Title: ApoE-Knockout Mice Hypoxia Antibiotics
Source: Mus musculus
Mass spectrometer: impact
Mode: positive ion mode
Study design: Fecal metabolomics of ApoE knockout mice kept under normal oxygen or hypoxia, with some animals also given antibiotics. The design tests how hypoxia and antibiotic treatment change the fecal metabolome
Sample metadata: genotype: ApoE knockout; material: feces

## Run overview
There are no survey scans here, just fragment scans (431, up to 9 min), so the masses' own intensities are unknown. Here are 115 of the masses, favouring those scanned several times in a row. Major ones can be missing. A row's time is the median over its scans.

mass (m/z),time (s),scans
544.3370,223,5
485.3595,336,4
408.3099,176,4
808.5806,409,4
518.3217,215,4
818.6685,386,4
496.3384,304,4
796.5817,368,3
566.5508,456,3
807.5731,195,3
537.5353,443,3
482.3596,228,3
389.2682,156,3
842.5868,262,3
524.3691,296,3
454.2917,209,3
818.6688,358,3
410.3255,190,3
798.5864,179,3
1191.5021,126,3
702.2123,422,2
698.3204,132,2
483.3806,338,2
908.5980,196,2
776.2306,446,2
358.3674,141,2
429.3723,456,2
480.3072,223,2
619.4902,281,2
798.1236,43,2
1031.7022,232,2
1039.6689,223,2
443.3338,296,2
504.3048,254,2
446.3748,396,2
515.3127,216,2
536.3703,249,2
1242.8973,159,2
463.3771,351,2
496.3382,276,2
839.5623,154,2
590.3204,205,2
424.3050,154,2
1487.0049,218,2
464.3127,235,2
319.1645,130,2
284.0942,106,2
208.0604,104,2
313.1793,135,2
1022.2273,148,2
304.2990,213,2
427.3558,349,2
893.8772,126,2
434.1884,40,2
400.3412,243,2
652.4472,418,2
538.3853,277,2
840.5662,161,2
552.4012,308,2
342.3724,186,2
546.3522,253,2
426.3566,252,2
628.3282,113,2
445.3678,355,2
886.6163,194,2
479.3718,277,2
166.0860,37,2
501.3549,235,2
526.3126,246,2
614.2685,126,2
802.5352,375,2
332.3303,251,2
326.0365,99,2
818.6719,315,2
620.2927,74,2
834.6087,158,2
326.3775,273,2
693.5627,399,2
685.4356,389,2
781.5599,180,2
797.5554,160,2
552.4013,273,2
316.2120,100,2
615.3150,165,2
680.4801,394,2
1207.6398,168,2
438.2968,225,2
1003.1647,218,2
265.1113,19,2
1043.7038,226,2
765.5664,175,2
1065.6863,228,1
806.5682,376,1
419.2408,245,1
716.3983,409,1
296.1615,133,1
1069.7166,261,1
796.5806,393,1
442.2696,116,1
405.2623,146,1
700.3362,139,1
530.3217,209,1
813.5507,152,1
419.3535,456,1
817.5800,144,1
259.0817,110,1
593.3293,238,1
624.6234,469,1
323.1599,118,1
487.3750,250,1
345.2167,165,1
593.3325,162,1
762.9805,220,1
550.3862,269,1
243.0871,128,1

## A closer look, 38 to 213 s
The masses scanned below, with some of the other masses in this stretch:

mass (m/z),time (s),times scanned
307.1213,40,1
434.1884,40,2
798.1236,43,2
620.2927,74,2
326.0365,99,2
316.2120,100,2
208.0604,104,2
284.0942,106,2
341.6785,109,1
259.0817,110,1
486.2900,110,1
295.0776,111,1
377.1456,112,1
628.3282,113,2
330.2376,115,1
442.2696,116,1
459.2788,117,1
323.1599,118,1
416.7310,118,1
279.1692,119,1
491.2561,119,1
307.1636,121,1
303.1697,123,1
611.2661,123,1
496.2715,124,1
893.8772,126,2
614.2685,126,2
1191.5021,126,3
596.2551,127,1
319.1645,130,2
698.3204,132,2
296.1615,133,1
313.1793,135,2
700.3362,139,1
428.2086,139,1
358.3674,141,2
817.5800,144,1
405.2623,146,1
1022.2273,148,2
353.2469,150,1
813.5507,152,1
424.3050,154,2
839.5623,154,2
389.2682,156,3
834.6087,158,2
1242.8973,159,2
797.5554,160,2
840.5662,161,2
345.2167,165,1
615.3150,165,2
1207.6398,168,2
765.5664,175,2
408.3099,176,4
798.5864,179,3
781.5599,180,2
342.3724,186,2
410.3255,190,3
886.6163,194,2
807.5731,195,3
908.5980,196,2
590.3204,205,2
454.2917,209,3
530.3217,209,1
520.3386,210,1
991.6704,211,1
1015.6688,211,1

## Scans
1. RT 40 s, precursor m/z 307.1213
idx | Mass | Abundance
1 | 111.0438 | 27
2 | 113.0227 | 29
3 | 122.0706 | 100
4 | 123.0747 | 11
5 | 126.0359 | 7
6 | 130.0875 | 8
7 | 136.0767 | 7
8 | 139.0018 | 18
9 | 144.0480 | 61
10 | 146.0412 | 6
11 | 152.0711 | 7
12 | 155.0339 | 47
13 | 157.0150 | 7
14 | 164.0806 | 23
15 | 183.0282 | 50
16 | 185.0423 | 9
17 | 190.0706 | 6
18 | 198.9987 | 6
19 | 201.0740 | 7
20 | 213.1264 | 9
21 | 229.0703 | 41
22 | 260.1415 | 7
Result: Ion C14H19N4O2S+, likely [M]+ of C14H19N4O2S; structure open.
Fragment ions:
111.0438: C6H7O2+
122.0706: C6H8N3+
126.0359: C6H8NS+
144.0480: C6H10NOS+
164.0806: C8H10N3O+
229.0703: C11H9N4O2+

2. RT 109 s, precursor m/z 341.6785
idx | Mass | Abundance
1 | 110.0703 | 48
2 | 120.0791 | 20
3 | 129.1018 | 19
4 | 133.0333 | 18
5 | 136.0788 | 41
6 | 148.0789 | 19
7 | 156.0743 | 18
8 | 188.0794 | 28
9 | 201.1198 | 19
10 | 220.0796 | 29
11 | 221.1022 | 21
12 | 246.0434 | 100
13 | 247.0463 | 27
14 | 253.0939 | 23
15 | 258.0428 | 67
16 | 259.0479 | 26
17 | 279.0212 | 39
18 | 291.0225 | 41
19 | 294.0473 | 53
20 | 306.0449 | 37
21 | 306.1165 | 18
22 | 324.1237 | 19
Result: Small ions: 129.1018 C6H13N2O+, 110.0703 C5H8N3+. Often a marker: 110.0703 (histidine immonium); isomers are possible. No confident formula. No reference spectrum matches.

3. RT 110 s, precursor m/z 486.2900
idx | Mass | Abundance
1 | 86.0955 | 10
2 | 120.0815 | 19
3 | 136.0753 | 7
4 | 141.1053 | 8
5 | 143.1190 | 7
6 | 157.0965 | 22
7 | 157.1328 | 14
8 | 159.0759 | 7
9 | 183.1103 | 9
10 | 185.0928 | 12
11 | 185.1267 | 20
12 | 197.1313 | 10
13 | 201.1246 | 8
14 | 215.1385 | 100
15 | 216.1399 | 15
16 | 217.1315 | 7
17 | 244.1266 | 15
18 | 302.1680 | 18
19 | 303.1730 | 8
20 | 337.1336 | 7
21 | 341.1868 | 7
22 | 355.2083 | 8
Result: Ion C22H40N5O7+, likely [M+H]+ of C22H39N5O7; structure open.
Fragment ions:
86.0955: C5H12N+
136.0753: C8H10NO+
157.0965: C7H13N2O2+
157.1328: C8H17N2O+
159.0759: C6H11N2O3+
185.0928: C11H11N3+•
185.1267: C9H17N2O2+
197.1313: C15H17+
215.1385: C10H19N2O3+
217.1315: C13H17N2O+

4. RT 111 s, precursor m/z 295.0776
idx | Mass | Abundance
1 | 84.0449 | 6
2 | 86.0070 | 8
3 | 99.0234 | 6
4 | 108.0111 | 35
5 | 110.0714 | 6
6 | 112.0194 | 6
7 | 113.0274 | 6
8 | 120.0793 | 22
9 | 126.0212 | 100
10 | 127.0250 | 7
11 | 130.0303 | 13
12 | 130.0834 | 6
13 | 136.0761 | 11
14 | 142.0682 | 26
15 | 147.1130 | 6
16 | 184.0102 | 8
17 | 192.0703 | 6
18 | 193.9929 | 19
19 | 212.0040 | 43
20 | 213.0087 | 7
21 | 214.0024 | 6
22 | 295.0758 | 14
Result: Ion C10H19N2O4S2+, likely [M+H]+ of C10H18N2O4S2; structure open. A better scan would help confirm this.
Fragment ions:
84.0449: C4H6NO+
108.0111: C2H6NO2S+
120.0793: C8H10N+
126.0212: C2H8NO3S+
142.0682: C7H12NS+
147.1130: C6H15N2O2+
193.9929: C5H8NO3S2+
212.0040: C5H10NO4S2+ (C5H9N lost)
295.0758: C10H19N2O4S2+ precursor
Structure candidates for C10H18N2O4S2 [M+H]+, most likely first:
34% CCC(C)C1=NC(C(=O)NCCS(=O)(=O)O)CS1
66% none of these

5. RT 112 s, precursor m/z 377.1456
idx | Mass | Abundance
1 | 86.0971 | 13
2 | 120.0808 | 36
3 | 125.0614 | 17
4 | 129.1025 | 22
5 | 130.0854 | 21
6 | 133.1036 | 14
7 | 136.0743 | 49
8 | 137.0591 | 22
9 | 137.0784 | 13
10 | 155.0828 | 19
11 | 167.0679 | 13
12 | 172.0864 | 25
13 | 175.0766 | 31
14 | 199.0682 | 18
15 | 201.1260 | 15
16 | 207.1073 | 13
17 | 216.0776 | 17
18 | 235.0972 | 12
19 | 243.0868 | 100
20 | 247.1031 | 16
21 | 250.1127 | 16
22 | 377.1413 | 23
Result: [M+H]+ of C17H20N4O6; best candidate, uncertain: Riboflavin, Cc1cc2nc3c(=O)[nH]c(=O)nc-3n(CC(O)C(O)C(O)CO)c2cc1C. Likely class: Pteridines and derivatives.
Fragment ions:
120.0808: C8H10N+
129.1025: C6H13N2O+
130.0854: C6H12NO2+
136.0743: C8H10NO+
137.0591: C8H9O2+
167.0679: C7H9N3O2+•
172.0864: C10H10N3+
201.1260: C14H17O+
207.1073: C6H15N4O4+
216.0776: C13H12O3+•
235.0972: C14H11N4+
243.0868: C12H11N4O2+
247.1031: C8H15N4O5+
377.1413: C17H21N4O6+ precursor
Structure candidates for C17H20N4O6 [M+H]+, most likely first:
58% Riboflavin, Cc1cc2nc3c(=O)[nH]c(=O)nc-3n(CC(O)C(O)C(O)CO)c2cc1C
42% none of these

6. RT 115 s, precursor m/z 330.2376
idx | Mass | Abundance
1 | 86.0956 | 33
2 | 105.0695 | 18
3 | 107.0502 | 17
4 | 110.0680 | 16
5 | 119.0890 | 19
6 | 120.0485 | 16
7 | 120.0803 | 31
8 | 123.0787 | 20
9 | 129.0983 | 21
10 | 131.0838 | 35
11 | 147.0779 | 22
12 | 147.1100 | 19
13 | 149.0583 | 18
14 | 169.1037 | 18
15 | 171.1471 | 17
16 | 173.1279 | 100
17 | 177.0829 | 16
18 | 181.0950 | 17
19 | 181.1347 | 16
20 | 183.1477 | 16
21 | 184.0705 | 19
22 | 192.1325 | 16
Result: Tentative composition C16H32N3O4+. The call may need more than this one scan.
Fragment ions:
86.0956: C5H12N+
105.0695: C8H9+
120.0803: C8H10N+
123.0787: C6H9N3+•
131.0838: C10H11+
147.0779: C8H9N3+•
149.0583: C9H9O2+
173.1279: C8H17N2O2+
183.1477: C10H19N2O+
192.1325: C7H18N3O3+

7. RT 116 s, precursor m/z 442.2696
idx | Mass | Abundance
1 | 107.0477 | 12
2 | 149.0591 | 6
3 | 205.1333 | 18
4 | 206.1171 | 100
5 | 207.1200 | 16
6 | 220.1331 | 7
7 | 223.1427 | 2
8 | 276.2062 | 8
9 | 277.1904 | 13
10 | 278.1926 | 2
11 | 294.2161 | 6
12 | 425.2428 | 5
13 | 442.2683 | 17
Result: Ion C25H36N3O4+, likely [M+H]+ of C25H35N3O4; structure open.
Fragment ions:
107.0477: C7H7O+
149.0591: C9H9O2+
205.1333: C12H17N2O+
206.1171: C12H16NO2+
276.2062: C16H26N3O+
277.1904: C16H25N2O2+
294.2161: C16H28N3O2+
425.2428: C25H33N2O4+ (NH3 lost)
442.2683: C25H36N3O4+ precursor
Structure candidates for C25H35N3O4 [M+H]+, most likely first:
11% NCCCCN(CCCNC(=O)CCc1ccc(O)cc1)C(=O)CCc1ccc(O)cc1 (in silico)
5% O=C(CCc1ccc(O)cc1)NCCCCNCCCNC(=O)CCc1ccc(O)cc1 (in silico)
84% none of these

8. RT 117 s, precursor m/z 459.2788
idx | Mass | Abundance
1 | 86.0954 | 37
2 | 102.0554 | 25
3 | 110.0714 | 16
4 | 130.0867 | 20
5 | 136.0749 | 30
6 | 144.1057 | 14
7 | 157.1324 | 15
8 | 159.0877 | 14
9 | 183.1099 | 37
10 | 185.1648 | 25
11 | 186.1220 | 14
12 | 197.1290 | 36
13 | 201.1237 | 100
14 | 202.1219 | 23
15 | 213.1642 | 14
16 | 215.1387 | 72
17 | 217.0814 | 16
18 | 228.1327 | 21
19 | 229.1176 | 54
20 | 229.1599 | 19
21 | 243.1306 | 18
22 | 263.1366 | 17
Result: Ion C21H39N4O7+, likely [M+H]+ of C21H38N4O7; structure open.

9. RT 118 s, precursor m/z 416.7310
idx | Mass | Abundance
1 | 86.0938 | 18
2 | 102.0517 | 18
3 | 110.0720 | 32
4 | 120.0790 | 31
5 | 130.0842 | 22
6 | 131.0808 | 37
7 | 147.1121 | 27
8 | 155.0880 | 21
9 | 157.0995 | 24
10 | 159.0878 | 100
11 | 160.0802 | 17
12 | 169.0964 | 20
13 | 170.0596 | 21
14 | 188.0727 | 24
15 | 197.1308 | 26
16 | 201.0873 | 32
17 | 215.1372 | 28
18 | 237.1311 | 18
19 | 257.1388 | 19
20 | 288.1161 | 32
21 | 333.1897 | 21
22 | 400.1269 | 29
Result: Small ions: 169.0964 C8H13N2O2+, 147.1121 C6H15N2O2+, 131.0808 C5H11N2O2+. No confident formula. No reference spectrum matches.

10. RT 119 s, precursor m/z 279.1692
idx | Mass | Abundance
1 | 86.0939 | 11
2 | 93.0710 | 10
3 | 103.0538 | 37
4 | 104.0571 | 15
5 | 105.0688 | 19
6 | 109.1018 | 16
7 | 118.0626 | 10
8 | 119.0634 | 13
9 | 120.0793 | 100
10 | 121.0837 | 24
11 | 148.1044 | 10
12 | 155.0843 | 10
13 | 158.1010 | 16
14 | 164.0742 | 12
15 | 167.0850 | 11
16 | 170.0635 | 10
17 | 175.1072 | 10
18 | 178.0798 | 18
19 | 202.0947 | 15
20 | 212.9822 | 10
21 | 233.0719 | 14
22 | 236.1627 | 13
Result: Ion C15H23N2O3+, likely [M+H]+ of C15H22N2O3; structure open.
Fragment ions:
103.0538: C8H7+
105.0688: C8H9+
120.0793: C8H10N+
155.0843: C12H11+
167.0850: C13H11+
175.1072: C7H15N2O3+
236.1627: C14H22NO2+ (HNCO lost)
Structure candidates for C15H22N2O3 [M+H]+, most likely first:
15% H-Phe-Leu-OH, CC(C)CC(NC(=O)C(N)Cc1ccccc1)C(=O)O
4% Phenylalanylisoleucine, CCC(C)C(NC(=O)C(N)Cc1ccccc1)C(=O)O
81% none of these

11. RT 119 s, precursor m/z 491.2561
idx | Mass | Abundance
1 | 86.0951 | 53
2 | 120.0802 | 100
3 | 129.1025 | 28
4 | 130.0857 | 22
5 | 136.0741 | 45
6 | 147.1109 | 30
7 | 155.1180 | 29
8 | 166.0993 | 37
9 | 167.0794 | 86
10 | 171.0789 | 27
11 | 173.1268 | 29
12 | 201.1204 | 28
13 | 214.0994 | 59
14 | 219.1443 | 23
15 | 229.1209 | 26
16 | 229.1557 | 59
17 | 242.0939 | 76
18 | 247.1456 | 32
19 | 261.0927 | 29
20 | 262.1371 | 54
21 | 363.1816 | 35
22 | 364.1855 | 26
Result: Small ions: 130.0857 C6H12NO2+, 120.0802 C8H10N+. Often a marker: 120.0802 (phenylalanine immonium); isomers are possible. No confident formula. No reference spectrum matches.

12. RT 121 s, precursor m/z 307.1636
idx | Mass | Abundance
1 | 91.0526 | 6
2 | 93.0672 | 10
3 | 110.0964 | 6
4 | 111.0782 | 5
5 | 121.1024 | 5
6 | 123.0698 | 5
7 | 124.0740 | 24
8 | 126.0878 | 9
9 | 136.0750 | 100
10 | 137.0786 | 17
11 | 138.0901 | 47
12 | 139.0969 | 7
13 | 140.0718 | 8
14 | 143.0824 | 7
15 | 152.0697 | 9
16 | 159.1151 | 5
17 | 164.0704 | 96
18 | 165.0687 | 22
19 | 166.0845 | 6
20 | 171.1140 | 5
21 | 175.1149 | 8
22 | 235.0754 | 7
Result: Tentative composition C16H23N2O4+. A better scan would help confirm this.
Fragment ions:
110.0964: C7H12N+
136.0750: C8H10NO+
138.0901: C8H12NO+
152.0697: C8H10NO2+
159.1151: C12H15+
164.0704: C9H10NO2+
165.0687: C13H9+
166.0845: C9H12NO2+

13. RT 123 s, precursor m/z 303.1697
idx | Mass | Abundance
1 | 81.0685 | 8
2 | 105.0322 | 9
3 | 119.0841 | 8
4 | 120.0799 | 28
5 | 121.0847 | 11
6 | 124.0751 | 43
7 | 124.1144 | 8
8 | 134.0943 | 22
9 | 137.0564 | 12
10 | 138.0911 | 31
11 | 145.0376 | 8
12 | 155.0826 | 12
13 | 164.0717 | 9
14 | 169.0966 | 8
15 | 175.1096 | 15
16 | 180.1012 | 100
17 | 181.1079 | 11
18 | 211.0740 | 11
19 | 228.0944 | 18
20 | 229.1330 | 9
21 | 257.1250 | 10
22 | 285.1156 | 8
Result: Ion C17H23N2O3+, likely [M+H]+ of C17H22N2O3; structure open.
Fragment ions:
81.0685: C6H9+
105.0322: C7H5O+
119.0841: C9H11+
120.0799: C8H10N+
124.0751: C7H10NO+
138.0911: C8H12NO+
169.0966: C8H13N2O2+
180.1012: C10H14NO2+
181.1079: C10H15NO2+•
211.0740: C14H11O2+
229.1330: C14H17N2O+ (C3H6O2 lost)

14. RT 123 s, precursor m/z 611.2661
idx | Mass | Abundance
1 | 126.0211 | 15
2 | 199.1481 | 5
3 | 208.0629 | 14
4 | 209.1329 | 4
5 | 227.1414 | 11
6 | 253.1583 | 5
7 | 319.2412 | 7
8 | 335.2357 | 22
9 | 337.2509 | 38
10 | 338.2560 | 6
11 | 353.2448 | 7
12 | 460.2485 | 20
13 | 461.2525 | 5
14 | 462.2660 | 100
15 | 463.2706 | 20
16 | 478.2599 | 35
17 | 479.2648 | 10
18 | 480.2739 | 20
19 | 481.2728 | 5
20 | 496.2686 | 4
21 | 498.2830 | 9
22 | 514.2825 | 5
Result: Ion C26H47N2O10S2+, likely [M+NH4]+ of C26H43NO10S2; structure open. A better scan would help confirm this.
Fragment ions:
126.0211: C2H8NO3S+
208.0629: C7H14NO4S+
227.1414: C16H19O+
253.1583: C18H21O+
319.2412: C24H31+
462.2660: C22H40NO9+
514.2825: C26H44NO7S+ (H3NO3S lost)

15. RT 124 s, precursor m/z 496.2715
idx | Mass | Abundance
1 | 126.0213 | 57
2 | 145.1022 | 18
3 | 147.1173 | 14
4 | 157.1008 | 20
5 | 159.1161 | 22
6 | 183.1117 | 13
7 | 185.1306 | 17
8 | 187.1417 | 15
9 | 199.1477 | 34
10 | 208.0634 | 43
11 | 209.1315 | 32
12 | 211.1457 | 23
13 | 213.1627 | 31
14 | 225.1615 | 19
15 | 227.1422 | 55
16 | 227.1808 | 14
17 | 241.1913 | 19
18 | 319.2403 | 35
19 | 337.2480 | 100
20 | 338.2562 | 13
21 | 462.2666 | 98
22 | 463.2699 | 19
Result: Tentative composition C26H42NO6S+.

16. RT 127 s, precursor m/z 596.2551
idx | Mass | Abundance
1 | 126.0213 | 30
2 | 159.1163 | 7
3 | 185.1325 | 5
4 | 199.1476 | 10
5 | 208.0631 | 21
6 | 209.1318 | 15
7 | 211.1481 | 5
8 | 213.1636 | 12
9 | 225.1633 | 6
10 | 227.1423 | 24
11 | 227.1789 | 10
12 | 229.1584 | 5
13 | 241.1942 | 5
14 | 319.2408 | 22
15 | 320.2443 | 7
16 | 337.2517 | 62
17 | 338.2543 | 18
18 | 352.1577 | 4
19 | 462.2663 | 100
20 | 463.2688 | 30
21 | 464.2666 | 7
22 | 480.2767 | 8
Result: [M+H]+ of C26H45NO10S2; a weak lead is 3-Sulfocholyltaurine, CC(CCC(=O)NCCS(=O)(=O)O)C1CCC2C3C(O)CC4CC(OS(=O)(=O)O)CCC4(C)C3CC(O)C12C or something close to it. Likely class: Steroids and steroid derivatives.
Fragment ions:
126.0213: C2H8NO3S+
159.1163: C12H15+
185.1325: C14H17+
199.1476: C15H19+
208.0631: C7H14NO4S+
209.1318: C16H17+
213.1636: C16H21+
225.1633: C17H21+
227.1423: C16H19O+
227.1789: C17H23+
229.1584: C16H21O+
241.1942: C18H25+
319.2408: C24H31+
337.2517: C24H33O+
352.1577: C14H26NO9+
464.2666: C22H42NO7S+
Structure candidates for C26H45NO10S2 [M+H]+, most likely first:
40% 3-Sulfocholyltaurine, CC(CCC(=O)NCCS(=O)(=O)O)C1CCC2C3C(O)CC4CC(OS(=O)(=O)O)CCC4(C)C3CC(O)C12C
13% CC(CCC(=O)NCCS(=O)(=O)O)C1CCC2C3C(OS(=O)(=O)O)CC4CC(O)CCC4(C)C3CC(O)C12C
6% CC(CCC(=O)NCCS(=O)(=O)O)C1CCC2C3C(OS(=O)(=O)O)C(O)C4CC(O)CCC4(C)C3CCC12C
41% none of these

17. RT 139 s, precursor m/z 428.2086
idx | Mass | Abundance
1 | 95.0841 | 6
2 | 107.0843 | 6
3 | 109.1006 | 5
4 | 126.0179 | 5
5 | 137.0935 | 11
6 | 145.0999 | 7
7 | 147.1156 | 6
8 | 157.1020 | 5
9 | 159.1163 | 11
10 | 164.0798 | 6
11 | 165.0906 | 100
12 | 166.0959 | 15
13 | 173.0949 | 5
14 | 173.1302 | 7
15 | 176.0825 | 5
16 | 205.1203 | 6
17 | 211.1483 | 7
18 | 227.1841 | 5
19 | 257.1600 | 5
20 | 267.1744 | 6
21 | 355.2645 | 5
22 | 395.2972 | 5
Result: Composition C21H34NO6S+; not identified further.
Fragment ions:
95.0841: C7H11+
107.0843: C8H11+
109.1006: C8H13+
126.0179: C5H4NO3+
145.0999: C11H13+
147.1156: C11H15+
159.1163: C12H15+
165.0906: C10H13O2+
173.0949: C12H13O+
205.1203: C13H17O2+

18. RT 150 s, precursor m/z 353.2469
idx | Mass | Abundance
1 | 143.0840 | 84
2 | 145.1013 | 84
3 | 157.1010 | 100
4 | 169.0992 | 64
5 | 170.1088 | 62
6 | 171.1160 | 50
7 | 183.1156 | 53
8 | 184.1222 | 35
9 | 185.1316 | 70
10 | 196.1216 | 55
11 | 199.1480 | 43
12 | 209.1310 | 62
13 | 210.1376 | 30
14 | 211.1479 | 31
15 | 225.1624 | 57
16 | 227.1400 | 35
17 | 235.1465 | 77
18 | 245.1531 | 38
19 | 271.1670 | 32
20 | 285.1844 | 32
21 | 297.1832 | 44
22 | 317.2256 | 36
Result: Composition C24H33O2+; not identified further.
Fragment ions:
143.0840: C11H11+
145.1013: C11H13+
157.1010: C12H13+
170.1088: C13H14+•
171.1160: C13H15+
183.1156: C14H15+
185.1316: C14H17+
199.1480: C15H19+
209.1310: C16H17+
211.1479: C16H19+
225.1624: C17H21+
235.1465: C18H19+
245.1531: C16H21O2+
271.1670: C18H23O2+ (C6H10 lost)
285.1844: C19H25O2+ (C5H8 lost)
297.1832: C20H25O2+ (C4H8 lost)
317.2256: C24H29+ (2 H2O lost)

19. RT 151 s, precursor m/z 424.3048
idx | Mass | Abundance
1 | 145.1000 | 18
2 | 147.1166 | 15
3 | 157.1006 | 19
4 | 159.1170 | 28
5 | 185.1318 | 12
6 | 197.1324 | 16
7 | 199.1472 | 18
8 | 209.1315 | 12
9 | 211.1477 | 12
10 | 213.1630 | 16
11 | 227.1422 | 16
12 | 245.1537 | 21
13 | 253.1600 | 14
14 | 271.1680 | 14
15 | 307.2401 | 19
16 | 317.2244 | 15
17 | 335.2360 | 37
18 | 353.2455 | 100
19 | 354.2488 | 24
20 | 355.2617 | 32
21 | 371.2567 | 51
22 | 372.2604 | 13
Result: Ion C24H42NO5+, likely [M+NH4]+ of C24H38O5; structure open.
Fragment ions:
145.1000: C11H13+
147.1166: C11H15+
157.1006: C12H13+
185.1318: C14H17+
197.1324: C15H17+
199.1472: C15H19+
209.1315: C16H17+
211.1477: C16H19+
213.1630: C16H21+
227.1422: C16H19O+
307.2401: C23H31+
335.2360: C24H31O+
353.2455: C24H33O2+
371.2567: C24H35O3+ (2 H2O + NH3 lost)
Structure candidates for C24H38O5 [M+NH4]+, most likely first:
28% 3-alpha-7-beta-12-keto, CC(CCC(=O)O)C1CCC2C3C(O)CC4CC(O)CCC4(C)C3CC(=O)C12C
13% 7-Ketodeoxycholic acid, CC(CCC(=O)O)C1CCC2C3C(=O)CC4CC(O)CCC4(C)C3CC(O)C12C
5% 3beta,7alpha,12alpha-Trihydroxychol-5-en-24-oic Acid, CC(CCC(=O)O)C1CCC2C3C(O)C=C4CC(O)CCC4(C)C3CC(O)C12C
4% CC(CCC(=O)O)C1CCC2C3C(=O)CC4CCCC(O)C4(C)C3CC(O)C12C
50% none of these

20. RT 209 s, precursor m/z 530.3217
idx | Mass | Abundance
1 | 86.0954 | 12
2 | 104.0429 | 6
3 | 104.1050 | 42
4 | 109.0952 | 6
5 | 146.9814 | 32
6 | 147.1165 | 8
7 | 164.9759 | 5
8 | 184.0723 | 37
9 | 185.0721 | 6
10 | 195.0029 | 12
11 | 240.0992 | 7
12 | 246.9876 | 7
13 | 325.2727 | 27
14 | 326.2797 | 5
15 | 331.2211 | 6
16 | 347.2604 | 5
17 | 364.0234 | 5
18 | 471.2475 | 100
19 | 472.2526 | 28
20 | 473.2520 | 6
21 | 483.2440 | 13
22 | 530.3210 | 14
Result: Probably LPC 17:1, C25H50NO7P, as [M+Na]+.
Fragment ions:
86.0954: C5H12N+
146.9814: C2H5NaO4P+
147.1165: C11H15+
325.2727: C20H37O3+
471.2475: C22H41NaO7P+ (C3H9N lost)
530.3210: C25H50NNaO7P+ precursor

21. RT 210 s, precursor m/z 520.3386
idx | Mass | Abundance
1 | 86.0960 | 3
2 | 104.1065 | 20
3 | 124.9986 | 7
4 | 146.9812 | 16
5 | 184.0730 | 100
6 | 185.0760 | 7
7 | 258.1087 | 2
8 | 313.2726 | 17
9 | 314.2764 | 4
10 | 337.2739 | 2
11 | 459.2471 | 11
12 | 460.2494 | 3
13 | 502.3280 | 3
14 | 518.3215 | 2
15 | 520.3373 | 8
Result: A weak lead: LPC 18:2, C26H50NO7P, [M+H]+.
Fragment ions:
104.1065: C5H14NO+
124.9986: C2H6O4P+
313.2726: C19H37O3+
520.3373: C26H51NO7P+ precursor

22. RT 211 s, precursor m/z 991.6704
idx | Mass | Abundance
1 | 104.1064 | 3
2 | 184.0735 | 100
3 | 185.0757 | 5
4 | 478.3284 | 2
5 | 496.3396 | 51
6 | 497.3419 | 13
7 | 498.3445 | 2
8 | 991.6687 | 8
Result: Composition C48H101N2O14P2+; not identified further.

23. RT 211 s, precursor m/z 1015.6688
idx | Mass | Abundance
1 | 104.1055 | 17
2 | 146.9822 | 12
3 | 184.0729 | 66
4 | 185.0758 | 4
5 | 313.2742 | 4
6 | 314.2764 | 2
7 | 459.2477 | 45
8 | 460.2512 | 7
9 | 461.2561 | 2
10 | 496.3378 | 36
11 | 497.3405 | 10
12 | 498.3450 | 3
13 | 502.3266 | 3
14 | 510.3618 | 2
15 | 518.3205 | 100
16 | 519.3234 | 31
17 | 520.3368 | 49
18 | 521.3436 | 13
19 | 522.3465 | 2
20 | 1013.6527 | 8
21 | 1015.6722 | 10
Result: A weak lead: LPC 17:1, C25H50NO7P, [2M+H]+. This ion alone may not settle the call.
Fragment ions:
104.1055: C5H14NO+
518.3205: C26H49NO7P+
1015.6722: C50H101N2O14P2+ precursor

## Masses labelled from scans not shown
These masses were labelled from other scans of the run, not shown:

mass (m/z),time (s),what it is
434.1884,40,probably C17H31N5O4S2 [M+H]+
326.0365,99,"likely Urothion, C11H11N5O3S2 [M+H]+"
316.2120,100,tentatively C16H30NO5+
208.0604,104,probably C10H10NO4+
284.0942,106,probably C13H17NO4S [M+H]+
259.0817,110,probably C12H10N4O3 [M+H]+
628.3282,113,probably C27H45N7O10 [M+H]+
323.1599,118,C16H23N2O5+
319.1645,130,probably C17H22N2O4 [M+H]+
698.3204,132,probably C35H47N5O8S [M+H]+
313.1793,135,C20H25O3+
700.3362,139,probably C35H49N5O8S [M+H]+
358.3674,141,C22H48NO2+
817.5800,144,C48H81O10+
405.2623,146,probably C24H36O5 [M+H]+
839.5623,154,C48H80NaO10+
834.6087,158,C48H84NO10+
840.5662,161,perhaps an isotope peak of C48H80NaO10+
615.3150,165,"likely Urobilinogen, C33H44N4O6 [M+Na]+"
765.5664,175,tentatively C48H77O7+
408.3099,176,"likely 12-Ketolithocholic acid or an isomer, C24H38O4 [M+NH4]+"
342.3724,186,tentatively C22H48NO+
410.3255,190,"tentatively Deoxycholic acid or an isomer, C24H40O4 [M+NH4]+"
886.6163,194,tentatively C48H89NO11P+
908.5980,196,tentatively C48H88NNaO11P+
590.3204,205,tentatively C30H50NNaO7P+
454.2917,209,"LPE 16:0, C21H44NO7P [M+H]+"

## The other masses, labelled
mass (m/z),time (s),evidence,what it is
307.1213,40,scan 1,probably C14H19N4O2S [M]+
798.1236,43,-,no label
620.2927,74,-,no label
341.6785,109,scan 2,no label
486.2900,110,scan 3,probably C22H39N5O7 [M+H]+
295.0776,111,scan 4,probably C10H18N2O4S2 [M+H]+
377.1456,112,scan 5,"tentatively Riboflavin, C17H20N4O6 [M+H]+"
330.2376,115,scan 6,tentatively C16H32N3O4+
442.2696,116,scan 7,probably C25H35N3O4 [M+H]+
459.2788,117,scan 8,probably C21H38N4O7 [M+H]+
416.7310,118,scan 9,no label
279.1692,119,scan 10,probably C15H22N2O3 [M+H]+
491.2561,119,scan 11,no label
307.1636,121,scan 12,tentatively C16H23N2O4+
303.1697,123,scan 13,probably C17H22N2O3 [M+H]+
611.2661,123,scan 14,probably C26H43NO10S2 [M+NH4]+
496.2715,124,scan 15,tentatively C26H42NO6S+
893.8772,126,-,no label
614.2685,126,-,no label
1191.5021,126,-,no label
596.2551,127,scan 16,"tentatively 3-Sulfocholyltaurine or an isomer, C26H45NO10S2 [M+H]+"
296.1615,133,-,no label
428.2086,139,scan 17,C21H34NO6S+
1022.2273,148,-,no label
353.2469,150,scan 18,C24H33O2+
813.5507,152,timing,probably [2M+H]+ of the molecule that gives 424.3050 (C24H38O5)
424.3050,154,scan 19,probably C24H38O5 [M+NH4]+
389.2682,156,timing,probably [M+H-H2O]+ of the molecule that gives 424.3050 (C24H38O5)
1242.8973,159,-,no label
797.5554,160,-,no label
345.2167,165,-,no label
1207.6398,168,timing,probably [2M+Na]+ of the molecule that gives 615.3150 (likely Urobilinogen)
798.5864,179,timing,probably [2M+NH4]+ of the molecule that gives 408.3099 (likely 12-Ketolithocholic acid or an isomer)
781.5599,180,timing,probably [2M+H]+ of the molecule that gives 408.3099 (likely 12-Ketolithocholic acid or an isomer)
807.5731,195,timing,probably [2M+Na]+ of the molecule that gives 410.3255 (tentatively Deoxycholic acid or an isomer)
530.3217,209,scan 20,"likely LPC 17:1, C25H50NO7P [M+Na]+, often an added standard"
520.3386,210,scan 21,"tentatively LPC 18:2, C26H50NO7P [M+H]+"
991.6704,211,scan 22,probably C48H101N2O14P2+
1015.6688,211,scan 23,"tentatively LPC 17:1, C25H50NO7P [2M+H]+, often an added standard"

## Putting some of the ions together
- At 154 s, 3 masses probably come from one molecule, C24H38O5: 424.3050 [M+NH4]+, 389.2682 [M+H-H2O]+ and 813.5507 [2M+H]+.
- At 165 s, 2 masses probably come from one molecule, likely Urobilinogen (C33H44N4O6): 615.3150 [M+Na]+ and 1207.6398 [2M+Na]+.
- At 176 s, 3 masses probably come from one molecule, likely 12-Ketolithocholic acid or an isomer (C24H38O4): 408.3099 [M+NH4]+, 781.5599 [2M+H]+ and 798.5864 [2M+NH4]+.
- At 190 s, 2 masses probably come from one molecule, tentatively Deoxycholic acid or an isomer (C24H40O4): 410.3255 [M+NH4]+ and 807.5731 [2M+Na]+.